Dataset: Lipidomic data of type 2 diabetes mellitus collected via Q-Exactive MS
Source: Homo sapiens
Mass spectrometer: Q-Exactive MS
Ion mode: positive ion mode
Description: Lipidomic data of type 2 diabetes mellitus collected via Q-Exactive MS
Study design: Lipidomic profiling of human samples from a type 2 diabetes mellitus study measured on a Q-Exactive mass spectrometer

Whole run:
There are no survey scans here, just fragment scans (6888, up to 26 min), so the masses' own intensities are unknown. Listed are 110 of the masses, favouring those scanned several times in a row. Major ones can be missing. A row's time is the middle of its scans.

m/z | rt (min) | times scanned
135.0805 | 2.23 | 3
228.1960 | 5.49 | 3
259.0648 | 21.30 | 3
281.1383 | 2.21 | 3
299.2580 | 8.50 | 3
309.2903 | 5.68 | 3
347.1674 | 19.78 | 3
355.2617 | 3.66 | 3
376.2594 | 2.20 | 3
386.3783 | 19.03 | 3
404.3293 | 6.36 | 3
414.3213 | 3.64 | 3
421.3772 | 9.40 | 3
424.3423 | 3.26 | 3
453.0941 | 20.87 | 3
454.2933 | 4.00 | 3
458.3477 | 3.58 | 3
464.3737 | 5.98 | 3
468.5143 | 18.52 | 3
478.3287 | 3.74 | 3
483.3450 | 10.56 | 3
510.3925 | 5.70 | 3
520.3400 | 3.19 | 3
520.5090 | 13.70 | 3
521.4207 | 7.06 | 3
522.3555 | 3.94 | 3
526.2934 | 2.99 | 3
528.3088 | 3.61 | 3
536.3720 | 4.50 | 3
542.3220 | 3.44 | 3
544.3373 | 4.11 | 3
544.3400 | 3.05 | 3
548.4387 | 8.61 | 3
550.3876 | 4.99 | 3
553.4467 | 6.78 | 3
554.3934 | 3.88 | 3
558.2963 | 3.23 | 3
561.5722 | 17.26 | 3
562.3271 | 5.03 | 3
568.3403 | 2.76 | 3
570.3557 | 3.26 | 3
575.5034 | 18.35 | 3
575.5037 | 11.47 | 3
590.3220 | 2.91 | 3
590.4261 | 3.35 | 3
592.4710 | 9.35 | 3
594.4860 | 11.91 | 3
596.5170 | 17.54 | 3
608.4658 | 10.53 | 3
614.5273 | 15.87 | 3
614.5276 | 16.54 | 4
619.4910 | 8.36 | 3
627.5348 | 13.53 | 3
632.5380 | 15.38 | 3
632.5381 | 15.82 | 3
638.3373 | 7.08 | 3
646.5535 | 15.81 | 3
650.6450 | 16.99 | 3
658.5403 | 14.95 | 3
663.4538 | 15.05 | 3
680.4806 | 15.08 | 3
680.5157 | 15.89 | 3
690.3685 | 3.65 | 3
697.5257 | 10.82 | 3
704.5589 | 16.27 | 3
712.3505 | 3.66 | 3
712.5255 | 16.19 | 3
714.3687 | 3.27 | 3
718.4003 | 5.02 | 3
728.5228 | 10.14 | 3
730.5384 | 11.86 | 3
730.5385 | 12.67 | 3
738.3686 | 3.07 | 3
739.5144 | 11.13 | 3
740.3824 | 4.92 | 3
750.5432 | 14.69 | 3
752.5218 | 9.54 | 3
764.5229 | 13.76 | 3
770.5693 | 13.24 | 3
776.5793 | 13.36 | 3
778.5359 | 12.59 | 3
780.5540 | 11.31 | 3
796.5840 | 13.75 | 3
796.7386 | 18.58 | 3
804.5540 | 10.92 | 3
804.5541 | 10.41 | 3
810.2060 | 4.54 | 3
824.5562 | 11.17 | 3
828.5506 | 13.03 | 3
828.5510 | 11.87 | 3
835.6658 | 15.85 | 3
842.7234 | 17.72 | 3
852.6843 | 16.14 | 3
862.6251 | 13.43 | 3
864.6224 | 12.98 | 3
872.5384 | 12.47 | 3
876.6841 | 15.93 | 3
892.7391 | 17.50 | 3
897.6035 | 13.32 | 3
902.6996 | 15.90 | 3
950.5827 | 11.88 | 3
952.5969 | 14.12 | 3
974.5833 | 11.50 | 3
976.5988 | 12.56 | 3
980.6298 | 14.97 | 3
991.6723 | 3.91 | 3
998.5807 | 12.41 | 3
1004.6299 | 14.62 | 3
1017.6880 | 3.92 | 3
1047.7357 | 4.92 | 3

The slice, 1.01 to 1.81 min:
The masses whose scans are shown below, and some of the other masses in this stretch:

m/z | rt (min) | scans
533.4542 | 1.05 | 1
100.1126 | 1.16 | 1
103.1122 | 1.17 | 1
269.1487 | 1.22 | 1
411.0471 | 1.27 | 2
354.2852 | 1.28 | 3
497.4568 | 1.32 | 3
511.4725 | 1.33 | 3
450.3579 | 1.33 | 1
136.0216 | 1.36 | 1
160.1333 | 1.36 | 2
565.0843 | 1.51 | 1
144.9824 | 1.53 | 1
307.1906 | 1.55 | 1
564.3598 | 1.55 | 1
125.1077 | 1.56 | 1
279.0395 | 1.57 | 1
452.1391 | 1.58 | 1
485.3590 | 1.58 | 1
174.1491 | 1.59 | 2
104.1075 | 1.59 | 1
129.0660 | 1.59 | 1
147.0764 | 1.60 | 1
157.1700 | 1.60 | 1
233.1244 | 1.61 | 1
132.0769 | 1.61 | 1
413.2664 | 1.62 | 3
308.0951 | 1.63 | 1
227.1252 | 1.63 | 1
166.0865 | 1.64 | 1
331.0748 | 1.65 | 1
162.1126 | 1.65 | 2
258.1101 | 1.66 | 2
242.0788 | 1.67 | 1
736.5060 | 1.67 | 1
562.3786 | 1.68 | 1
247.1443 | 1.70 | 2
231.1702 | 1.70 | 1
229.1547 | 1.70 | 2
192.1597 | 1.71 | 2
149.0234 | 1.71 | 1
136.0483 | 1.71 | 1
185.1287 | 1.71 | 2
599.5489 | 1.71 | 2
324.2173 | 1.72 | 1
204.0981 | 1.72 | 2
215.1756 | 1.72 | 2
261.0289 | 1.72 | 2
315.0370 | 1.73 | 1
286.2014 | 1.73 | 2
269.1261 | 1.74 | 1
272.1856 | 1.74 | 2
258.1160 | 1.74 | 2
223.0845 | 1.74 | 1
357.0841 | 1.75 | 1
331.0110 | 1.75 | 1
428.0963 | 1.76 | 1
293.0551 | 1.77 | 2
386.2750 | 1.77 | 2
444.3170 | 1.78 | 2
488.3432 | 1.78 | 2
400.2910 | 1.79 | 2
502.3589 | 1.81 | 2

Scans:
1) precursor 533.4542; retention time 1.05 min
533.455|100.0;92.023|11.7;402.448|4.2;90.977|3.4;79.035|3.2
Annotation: Likely formula C32H62O4 ([M+Na]+, ion C32H62NaO4+). Likely class: Fatty Acyls. This ion alone may not settle the call.

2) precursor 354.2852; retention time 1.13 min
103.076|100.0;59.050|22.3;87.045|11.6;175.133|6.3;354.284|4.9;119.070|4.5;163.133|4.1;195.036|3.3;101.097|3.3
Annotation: Likely formula C17H36O6 ([M+NH4]+, ion C17H40NO6+). Likely class: Organooxygen compounds.
Structure candidates for C17H36O6 [M+NH4]+, most likely first:
  CCCCOCCOCCOCOCCOCCOCCCC (42%)
  something else (58%)
Annotated peaks:
  354.284 = precursor
  175.133 = C9H19O3+
  163.133 = C8H19O3+
  119.070 = C5H11O3+
  103.076 = C5H11O2+
  87.045 = C4H7O2+
  59.050 = C3H7O+

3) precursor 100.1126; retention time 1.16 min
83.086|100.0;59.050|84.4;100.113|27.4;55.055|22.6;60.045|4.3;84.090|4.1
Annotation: Composition C6H14N+; not identified further.
Annotated peaks:
  100.113 = precursor
  83.086 = C6H11+
  55.055 = C4H7+

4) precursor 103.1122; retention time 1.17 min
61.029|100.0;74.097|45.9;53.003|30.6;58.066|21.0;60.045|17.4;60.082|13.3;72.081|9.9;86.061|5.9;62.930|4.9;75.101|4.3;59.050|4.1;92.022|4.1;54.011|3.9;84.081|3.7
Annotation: Fragments with one fitting formula: 74.097 C4H12N+, 72.081 C4H10N+. No confident formula. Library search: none.

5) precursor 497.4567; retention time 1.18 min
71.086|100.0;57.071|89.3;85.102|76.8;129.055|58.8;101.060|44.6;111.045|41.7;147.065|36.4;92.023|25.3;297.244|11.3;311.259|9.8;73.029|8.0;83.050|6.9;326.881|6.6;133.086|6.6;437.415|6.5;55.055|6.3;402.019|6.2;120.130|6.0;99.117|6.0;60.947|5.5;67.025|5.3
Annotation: Composition C31H61O4+; not identified further. Likely class: Fatty Acyls.
Annotated peaks:
  311.259 = C19H35O3+
  297.244 = C18H33O3+
  147.065 = C6H11O4+
  129.055 = C6H9O3+
  111.045 = C6H7O2+
  101.060 = C5H9O2+
  99.117 = C7H15+
  85.102 = C6H13+
  83.050 = C5H7O+
  73.029 = C3H5O2+
  71.086 = C5H11+
  57.071 = C4H9+
  55.055 = C4H7+

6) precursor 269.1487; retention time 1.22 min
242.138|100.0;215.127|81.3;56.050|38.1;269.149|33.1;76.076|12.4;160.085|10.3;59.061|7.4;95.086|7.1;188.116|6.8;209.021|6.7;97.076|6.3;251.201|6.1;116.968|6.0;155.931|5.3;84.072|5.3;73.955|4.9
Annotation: Losses from the precursor: HCN to 242.138. Fragments with one fitting formula: 97.076 C5H9N2+, 95.086 C7H11+, 76.076 C3H10NO+, 59.061 C2H7N2+. No confident formula. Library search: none.

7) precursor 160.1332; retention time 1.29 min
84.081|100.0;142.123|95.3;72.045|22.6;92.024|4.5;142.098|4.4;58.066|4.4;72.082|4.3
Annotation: Composition C8H18NO2+; not identified further.
Annotated peaks:
  142.123 = C8H16NO+
  84.081 = C5H10N+
  72.082 = C4H10N+
  72.045 = C3H6NO+
  58.066 = C3H8N+

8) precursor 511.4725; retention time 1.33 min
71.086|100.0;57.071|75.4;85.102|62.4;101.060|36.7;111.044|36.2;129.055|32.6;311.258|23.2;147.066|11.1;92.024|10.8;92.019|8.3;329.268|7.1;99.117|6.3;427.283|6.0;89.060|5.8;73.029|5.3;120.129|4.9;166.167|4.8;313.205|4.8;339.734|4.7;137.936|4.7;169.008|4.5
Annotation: Composition C32H63O4+; not identified further. Likely class: Fatty Acyls.
Annotated peaks:
  147.066 = C6H11O4+
  129.055 = C6H9O3+
  111.044 = C6H7O2+
  101.060 = C5H9O2+
  99.117 = C7H15+
  85.102 = C6H13+
  73.029 = C3H5O2+
  71.086 = C5H11+
  57.071 = C4H9+

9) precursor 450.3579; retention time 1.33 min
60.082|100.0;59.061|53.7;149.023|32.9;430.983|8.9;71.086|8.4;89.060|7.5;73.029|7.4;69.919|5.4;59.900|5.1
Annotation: Tentative composition C27H48NO4+. This scan alone may not settle the call.
Annotated peaks:
  149.023 = C8H5O3+
  73.029 = C3H5O2+
  71.086 = C5H11+

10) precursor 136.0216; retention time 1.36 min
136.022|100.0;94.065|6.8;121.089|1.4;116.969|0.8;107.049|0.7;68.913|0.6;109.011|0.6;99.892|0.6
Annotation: No confident formula. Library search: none.

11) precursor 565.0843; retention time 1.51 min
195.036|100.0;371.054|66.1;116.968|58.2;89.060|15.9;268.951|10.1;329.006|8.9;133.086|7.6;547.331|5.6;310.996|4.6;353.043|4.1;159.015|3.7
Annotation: Fragments with one fitting formula: 133.086 C6H13O3+, 89.060 C4H9O2+. Possible markers: 89.060 (polyethylene glycol unit). No confident formula. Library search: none.

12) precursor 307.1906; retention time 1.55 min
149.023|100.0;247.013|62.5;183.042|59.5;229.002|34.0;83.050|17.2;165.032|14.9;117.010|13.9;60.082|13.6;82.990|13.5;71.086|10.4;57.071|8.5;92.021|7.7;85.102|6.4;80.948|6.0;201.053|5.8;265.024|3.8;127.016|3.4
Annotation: Likely formula C18H26O4 ([M+H]+, ion C18H27O4+). Some main peaks are unassigned, so the spectrum may be mixed.

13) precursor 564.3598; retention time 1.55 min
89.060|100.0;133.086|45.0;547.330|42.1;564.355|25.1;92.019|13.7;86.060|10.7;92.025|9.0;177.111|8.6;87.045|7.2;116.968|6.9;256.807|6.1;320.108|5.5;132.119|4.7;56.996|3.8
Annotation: Tentatively dodecaethylene glycol, OCCOCCOCCOCCOCCOCCOCCOCCOCCOCCOCCOCCO (C24H50O13, [M+NH4]+). This scan alone may not settle the call.
Structure candidates for C24H50O13 [M+NH4]+, most likely first:
  dodecaethylene glycol, OCCOCCOCCOCCOCCOCCOCCOCCOCCOCCOCCOCCO (68%)
  something else (32%)
Annotated peaks:
  564.355 = precursor
  133.086 = C6H13O3+
  89.060 = C4H9O2+
  87.045 = C4H7O2+

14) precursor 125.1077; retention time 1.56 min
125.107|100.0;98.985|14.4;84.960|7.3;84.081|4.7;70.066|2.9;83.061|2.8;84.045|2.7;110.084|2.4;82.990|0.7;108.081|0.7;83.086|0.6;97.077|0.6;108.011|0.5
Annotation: Tentative composition C7H13N2+.

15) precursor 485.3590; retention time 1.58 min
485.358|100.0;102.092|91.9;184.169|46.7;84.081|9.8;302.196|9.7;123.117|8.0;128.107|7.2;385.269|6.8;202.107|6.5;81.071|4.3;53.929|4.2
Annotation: Likely formula C26H48N2O6 ([M+H]+, ion C26H49N2O6+). Likely class: Piperidines.
Structure candidates for C26H48N2O6 [M+H]+, most likely first:
  CC1(C)CC(OC(=O)CCC(=O)OC2CC(C)(C)N(CCO)C(C)(C)C2)CC(C)(C)N1CCO (49%)
  CCON1C(C)(C)CC(OC(=O)CCC(=O)OC2CC(C)(C)N(OCC)C(C)(C)C2)CC1(C)C (5%)
  something else (46%)
Annotated peaks:
  485.358 = precursor
  184.169 = C11H22NO+
  128.107 = C7H14NO+
  123.117 = C9H15+
  102.092 = C5H12NO+
  84.081 = C5H10N+
  81.071 = C6H9+

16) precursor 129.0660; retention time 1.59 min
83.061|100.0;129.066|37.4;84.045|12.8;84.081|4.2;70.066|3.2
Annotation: Composition C5H9N2O2+; not identified further. Likely class: Carboxylic acids and derivatives.
Annotated peaks:
  129.066 = precursor
  84.045 = C4H6NO+
  83.061 = C4H7N2+

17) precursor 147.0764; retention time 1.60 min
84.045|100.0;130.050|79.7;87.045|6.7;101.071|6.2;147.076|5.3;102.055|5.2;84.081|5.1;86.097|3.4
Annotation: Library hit: Glutamine; C5H10N2O3; [M+H]+; N=C(O)CCC(N)C(=O)O. (Organic acids and derivatives > Carboxylic acids and derivatives).
Annotated peaks:
  147.076 = precursor
  130.050 = C5H8NO3+
  102.055 = C4H8NO2+
  101.071 = C4H9N2O+
  84.045 = C4H6NO+

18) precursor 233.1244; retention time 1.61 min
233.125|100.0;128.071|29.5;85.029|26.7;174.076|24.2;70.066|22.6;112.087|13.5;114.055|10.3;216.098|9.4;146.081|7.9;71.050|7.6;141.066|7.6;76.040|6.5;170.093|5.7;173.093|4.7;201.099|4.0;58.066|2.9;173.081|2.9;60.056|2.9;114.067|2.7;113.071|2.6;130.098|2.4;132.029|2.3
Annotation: Likely formula C8H16N4O4 ([M+H]+, ion C8H17N4O4+). Likely class: Carboxylic acids and derivatives.
Structure candidates for C8H16N4O4 [M+H]+, most likely first:
  COC(=O)NC(CCCN=C(N)N)C(=O)O (23%)
  NC(N)=NCCCC(NC(=O)CO)C(=O)O (3%)
  something else (74%)
Annotated peaks:
  233.125 = precursor
  216.098 = C8H14N3O4+
  201.099 = C7H13N4O3+
  174.076 = C7H12NO4+
  173.093 = C7H13N2O3+
  170.093 = C7H12N3O2+
  146.081 = C6H12NO3+
  141.066 = C6H9N2O2+
  132.029 = C4H6NO4+
  130.098 = C5H12N3O+
  128.071 = C6H10NO2+
  114.067 = C4H8N3O+
  114.055 = C5H8NO2+
  113.071 = C5H9N2O+
  112.087 = C5H10N3+
  85.029 = C4H5O2+
  76.040 = C2H6NO2+
  71.050 = C4H7O+
  70.066 = C4H8N+
  58.066 = C3H8N+

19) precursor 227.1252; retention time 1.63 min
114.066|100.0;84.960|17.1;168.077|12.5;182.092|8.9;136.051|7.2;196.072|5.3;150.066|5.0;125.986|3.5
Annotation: Composition C8H15N6O2+; not identified further.
Annotated peaks:
  168.077 = C7H10N3O2+
  150.066 = C7H8N3O+
  136.051 = C6H6N3O+
  114.066 = C4H8N3O+

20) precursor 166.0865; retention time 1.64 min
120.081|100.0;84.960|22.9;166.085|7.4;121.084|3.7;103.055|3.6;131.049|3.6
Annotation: [M+H]+ of Phenylalanine (C9H11NO2); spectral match. NC(Cc1ccccc1)C(=O)O No standard was run, so an isomer is possible. (Organic acids and derivatives > Carboxylic acids and derivatives).
Annotated peaks:
  166.085 = precursor
  131.049 = C9H7O+
  120.081 = C8H10N+
  103.055 = C8H7+

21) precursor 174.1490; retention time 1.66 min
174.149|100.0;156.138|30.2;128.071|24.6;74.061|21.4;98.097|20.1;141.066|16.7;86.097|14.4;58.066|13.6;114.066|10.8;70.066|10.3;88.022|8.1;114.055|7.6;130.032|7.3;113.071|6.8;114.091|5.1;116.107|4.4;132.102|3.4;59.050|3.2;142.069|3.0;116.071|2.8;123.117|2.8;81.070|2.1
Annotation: Composition C9H20NO2+; not identified further.
Annotated peaks:
  174.149 = precursor
  156.138 = C9H18NO+
  132.102 = C6H14NO2+
  116.107 = C6H14NO+
  114.091 = C6H12NO+
  98.097 = C6H12N+
  86.097 = C5H12N+
  81.070 = C6H9+
  74.061 = C3H8NO+
  70.066 = C4H8N+
  59.050 = C3H7O+
  58.066 = C3H8N+

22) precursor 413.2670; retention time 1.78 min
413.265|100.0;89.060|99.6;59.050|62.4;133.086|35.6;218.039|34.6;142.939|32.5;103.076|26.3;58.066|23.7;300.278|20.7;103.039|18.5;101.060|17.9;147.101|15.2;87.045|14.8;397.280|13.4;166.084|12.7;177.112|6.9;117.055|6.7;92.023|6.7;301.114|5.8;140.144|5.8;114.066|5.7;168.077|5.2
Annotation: Fragments with one fitting formula: 168.077 C7H10N3O2+, 140.144 C9H18N+, 133.086 C6H13O3+, 117.055 C5H9O3+, 114.066 C4H8N3O+, 103.076 C5H11O2+, 103.039 C4H7O3+, 101.060 C5H9O2+, 89.060 C4H9O2+, 87.045 C4H7O2+. Possible markers: 133.086 (polyethylene glycol unit), 89.060 (polyethylene glycol unit). No confident formula. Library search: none.

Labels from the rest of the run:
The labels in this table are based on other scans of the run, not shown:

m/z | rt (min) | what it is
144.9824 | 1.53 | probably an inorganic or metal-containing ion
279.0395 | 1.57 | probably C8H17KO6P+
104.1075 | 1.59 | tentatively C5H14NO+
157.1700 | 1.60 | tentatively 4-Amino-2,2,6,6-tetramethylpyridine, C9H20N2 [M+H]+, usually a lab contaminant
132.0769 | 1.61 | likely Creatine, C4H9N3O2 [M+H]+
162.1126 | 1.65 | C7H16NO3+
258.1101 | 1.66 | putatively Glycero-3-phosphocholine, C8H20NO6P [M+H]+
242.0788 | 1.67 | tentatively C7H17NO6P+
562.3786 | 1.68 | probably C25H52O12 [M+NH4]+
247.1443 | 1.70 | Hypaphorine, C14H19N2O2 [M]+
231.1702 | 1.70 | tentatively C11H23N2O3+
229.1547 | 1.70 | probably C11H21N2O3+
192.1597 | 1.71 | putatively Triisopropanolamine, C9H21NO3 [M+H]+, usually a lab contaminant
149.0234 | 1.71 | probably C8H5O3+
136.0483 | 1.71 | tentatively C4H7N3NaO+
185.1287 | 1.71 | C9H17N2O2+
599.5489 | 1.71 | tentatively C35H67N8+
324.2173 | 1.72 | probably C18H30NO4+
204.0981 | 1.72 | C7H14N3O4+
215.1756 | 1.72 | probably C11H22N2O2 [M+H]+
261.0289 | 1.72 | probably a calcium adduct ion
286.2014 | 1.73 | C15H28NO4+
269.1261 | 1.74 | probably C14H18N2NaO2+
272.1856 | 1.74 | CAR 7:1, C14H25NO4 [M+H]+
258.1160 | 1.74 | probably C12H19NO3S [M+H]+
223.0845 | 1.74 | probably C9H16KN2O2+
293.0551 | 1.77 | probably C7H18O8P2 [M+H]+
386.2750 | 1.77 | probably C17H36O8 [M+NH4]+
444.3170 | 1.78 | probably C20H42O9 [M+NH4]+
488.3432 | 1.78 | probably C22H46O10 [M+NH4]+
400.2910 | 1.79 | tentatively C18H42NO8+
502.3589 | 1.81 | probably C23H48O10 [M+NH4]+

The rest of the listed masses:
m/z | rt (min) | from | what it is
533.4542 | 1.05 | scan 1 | probably C32H62O4 [M+Na]+
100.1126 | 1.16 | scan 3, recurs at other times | C6H14N+ (perhaps background, or a peak's tail)
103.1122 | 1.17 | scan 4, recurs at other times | unknown (perhaps background, or a peak's tail)
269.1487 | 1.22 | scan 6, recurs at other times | unknown (perhaps background, or a peak's tail)
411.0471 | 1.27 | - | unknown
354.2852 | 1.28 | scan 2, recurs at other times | probably C17H36O6 [M+NH4]+ (perhaps background, or a peak's tail)
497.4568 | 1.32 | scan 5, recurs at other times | C31H61O4+ (perhaps background, or a peak's tail)
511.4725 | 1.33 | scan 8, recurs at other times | C32H63O4+ (perhaps background, or a peak's tail)
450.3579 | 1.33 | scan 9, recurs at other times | tentatively C27H48NO4+ (perhaps background, or a peak's tail)
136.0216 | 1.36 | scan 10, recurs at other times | unknown (perhaps background, or a peak's tail)
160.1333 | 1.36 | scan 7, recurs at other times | C8H18NO2+ (perhaps background, or a peak's tail)
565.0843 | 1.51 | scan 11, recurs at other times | unknown (perhaps background, or a peak's tail)
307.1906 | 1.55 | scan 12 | probably C18H26O4 [M+H]+ (the spectrum may be mixed)
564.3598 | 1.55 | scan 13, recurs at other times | tentatively dodecaethylene glycol, C24H50O13 [M+NH4]+, usually a lab contaminant (perhaps background, or a peak's tail)
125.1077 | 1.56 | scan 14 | tentatively C7H13N2+
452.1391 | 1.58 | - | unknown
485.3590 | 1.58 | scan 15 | probably C26H48N2O6 [M+H]+
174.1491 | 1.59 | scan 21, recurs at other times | C9H20NO2+ (perhaps background, or a peak's tail)
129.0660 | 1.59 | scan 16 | C5H9N2O2+
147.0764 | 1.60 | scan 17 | putatively Glutamine, C5H10N2O3 [M+H]+
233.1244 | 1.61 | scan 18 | probably C8H16N4O4 [M+H]+
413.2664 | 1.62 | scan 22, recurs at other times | unknown (perhaps background, or a peak's tail)
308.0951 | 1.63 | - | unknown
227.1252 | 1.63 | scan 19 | C8H15N6O2+
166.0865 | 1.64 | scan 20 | putatively Phenylalanine, C9H11NO2 [M+H]+
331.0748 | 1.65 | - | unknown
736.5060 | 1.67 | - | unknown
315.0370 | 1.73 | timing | probably [M+Na]+ of the molecule that gives 293.0551 (C7H18O8P2)
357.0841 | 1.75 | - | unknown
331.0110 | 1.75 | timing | probably [M+K]+ of the molecule that gives 293.0551 (C7H18O8P2)
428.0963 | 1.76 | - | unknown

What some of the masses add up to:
- At 1.77 min, 3 masses probably come from one molecule, C7H18O8P2: 293.0551 [M+H]+, 315.0370 [M+Na]+ and 331.0110 [M+K]+.